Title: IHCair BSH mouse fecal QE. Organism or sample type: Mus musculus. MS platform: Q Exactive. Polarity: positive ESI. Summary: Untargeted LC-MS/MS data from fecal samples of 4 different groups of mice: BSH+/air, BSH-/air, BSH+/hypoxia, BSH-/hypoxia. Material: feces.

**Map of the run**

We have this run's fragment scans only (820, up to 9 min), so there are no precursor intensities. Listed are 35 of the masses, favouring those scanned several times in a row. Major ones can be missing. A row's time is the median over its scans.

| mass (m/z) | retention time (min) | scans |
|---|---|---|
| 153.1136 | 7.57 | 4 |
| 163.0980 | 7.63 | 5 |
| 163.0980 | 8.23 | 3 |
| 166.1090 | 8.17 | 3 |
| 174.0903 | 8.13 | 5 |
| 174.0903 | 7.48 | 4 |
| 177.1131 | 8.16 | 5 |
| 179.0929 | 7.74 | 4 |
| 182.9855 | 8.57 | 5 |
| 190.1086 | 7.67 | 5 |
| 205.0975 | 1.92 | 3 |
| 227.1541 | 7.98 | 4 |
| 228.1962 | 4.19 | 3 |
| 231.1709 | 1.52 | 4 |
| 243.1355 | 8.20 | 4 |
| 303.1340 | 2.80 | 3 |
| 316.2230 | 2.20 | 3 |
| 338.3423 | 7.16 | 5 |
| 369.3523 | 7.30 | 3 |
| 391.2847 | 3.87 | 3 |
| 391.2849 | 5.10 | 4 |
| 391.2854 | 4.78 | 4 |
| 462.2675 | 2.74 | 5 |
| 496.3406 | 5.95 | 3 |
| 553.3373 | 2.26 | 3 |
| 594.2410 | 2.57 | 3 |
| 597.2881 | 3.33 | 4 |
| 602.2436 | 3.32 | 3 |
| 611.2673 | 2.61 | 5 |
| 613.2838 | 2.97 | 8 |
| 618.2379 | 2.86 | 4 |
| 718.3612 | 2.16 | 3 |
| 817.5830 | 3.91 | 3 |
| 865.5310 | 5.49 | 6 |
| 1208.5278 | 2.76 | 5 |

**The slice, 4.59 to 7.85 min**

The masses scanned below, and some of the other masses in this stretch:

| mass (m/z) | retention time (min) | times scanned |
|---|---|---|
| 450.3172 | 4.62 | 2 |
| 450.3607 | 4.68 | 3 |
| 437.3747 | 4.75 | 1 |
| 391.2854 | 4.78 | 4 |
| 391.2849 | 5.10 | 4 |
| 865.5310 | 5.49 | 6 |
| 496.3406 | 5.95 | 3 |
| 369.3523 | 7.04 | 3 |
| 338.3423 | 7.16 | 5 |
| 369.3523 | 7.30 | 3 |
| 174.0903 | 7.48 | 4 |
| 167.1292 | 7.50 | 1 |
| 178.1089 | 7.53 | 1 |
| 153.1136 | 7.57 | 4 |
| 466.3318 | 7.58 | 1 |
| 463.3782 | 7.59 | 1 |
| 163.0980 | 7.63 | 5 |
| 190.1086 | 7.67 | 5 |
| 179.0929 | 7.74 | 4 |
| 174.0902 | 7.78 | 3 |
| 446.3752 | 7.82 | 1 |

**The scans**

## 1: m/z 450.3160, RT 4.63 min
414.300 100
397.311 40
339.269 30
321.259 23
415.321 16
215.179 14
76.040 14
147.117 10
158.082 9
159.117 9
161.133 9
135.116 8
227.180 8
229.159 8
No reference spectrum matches. No formula scored well. Small ions: 161.133 C12H17+, 159.117 C12H15+, 158.082 C7H12NO3+, 147.117 C11H15+, 135.116 C10H15+, 76.040 C2H6NO2+.

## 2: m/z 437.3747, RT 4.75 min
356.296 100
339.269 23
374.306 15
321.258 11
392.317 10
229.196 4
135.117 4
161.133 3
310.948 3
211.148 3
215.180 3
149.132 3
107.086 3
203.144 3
[M+NH4]+ of C26H45NO3; probably CC(CCC(=O)N(C)C)C1CCC2C3CCC4CC(O)CCC4(C)C3CC(O)C12C or a near isomer. Likely class: Steroids and steroid derivatives.
Chance of each structure for C26H45NO3 [M+NH4]+:
  CC(CCC(=O)N(C)C)C1CCC2C3CCC4CC(O)CCC4(C)C3CC(O)C12C, p=0.35
  not listed, p=0.65
Annotated peaks:
  392.317 C24H42NO3+ (C2H7N lost)
  374.306 C24H40NO2+
  356.296 C24H38NO+

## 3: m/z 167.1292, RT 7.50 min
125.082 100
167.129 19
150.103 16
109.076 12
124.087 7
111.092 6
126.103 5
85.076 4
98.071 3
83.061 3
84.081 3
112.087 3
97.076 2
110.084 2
C8H15N4+; most likely C8H14N4 as [M+H]+. No structure assigned.
Annotated peaks:
  167.129 precursor
  150.103 C8H12N3+ (NH3 lost)
  126.103 C6H12N3+ (C2H3N lost)
  125.082 C5H9N4+ (C3H6 lost)
  124.087 C6H10N3+ (C2H5N lost)
  111.092 C6H11N2+ (C2H4N2 lost)
  109.076 C6H9N2+ (C2H6N2 lost)
  85.076 C4H9N2+ (C4H6N2 lost)

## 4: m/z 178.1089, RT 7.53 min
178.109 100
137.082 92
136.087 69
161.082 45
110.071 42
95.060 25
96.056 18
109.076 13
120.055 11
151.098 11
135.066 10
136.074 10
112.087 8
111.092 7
The ion is C8H12N5+.
Annotated peaks:
  178.109 precursor
  161.082 C8H9N4+ (NH3 lost)
  151.098 C7H11N4+ (HCN lost)
  137.082 C6H9N4+ (C2H3N lost)
  136.087 C7H10N3+ (CH2N2 lost)
  136.074 C6H8N4+•
  135.066 C6H7N4+ (C2H5N lost)
  120.055 C6H6N3+ (C2H6N2 lost)
  112.087 C5H10N3+ (C3H2N2 lost)
  111.092 C6H11N2+ (C2HN3 lost)
  110.071 C5H8N3+ (C3H4N2 lost)
  109.076 C6H9N2+ (C2H3N3 lost)
  96.056 C4H6N3+ (C4H6N2 lost)
  95.060 C5H7N2+ (C3H5N3 lost)

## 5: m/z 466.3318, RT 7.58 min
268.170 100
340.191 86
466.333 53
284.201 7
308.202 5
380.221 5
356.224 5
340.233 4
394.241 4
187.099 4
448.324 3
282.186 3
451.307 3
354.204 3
Ion formula probably C30H44NO3+.
Annotated peaks:
  466.333 precursor
  380.221 C24H30NO3+ (C6H14 lost)
  356.224 C22H30NO3+
  340.191 C21H26NO3+
  308.202 C21H26NO+
  284.201 C19H26NO+
  268.170 C18H22NO+

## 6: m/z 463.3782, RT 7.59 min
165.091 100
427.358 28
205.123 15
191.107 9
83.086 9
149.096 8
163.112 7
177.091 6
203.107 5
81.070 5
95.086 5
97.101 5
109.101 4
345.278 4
C29H51O4+; most likely C29H50O4 as [M+H]+. No structure assigned. Likely class: Prenol lipids.
Chance of each structure for C29H50O4 [M+H]+:
  Cc1c(C)c2c(c(C)c1O)CCC(C)(CCCC(C)CCCC(C)(O)CCCC(C)(C)O)O2, p=0.24
  Cc1c(C)c2c(c(C)c1O)CCC(C)(CCCC(C)CC(O)CC(C)CCCC(C)(C)O)O2, p=0.09
  not listed, p=0.67
Annotated peaks:
  427.358 C29H47O2+ (2 H2O lost)
  345.278 C23H37O2+
  205.123 C13H17O2+
  203.107 C13H15O2+
  191.107 C12H15O2+
  177.091 C11H13O2+
  165.091 C10H13O2+
  163.112 C11H15O+
  149.096 C10H13O+
  109.101 C8H13+
  97.101 C7H13+
  95.086 C7H11+
  83.086 C6H11+
  81.070 C6H9+

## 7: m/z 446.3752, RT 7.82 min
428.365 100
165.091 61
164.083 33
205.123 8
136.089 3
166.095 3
Ion C27H48N3O2+; neutral C27H47N3O2, RDBE 6; structure open.
Annotated peaks:
  428.365 C27H46N3O+ (H2O lost)
  205.123 C13H17O2+
  165.091 C10H13O2+
  164.083 C10H12O2+•

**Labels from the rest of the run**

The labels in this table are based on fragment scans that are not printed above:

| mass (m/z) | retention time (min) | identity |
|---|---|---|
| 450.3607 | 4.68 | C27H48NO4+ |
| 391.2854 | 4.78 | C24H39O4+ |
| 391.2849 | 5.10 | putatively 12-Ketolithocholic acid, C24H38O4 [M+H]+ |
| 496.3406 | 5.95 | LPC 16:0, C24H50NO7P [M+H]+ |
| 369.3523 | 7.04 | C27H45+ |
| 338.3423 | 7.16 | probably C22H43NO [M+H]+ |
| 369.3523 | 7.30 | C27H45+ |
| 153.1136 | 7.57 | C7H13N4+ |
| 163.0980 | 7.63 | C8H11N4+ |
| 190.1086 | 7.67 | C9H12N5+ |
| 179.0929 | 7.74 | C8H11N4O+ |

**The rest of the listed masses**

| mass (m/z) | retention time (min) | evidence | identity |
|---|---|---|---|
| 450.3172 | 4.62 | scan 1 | no label |
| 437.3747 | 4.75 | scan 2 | likely CC(CCC(=O)N(C)C)C1CCC2C3CCC4CC(O)CCC4(C)C3CC(O)C12C or an isomer, C26H45NO3 [M+NH4]+ |
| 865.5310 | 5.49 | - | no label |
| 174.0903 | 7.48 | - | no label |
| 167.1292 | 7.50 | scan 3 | probably C8H14N4 [M+H]+ |
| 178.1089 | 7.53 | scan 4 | C8H12N5+ |
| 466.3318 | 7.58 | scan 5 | tentatively C30H44NO3+ |
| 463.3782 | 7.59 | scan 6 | probably C29H50O4 [M+H]+ |
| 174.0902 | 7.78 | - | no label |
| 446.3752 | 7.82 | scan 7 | C27H48N3O2+ |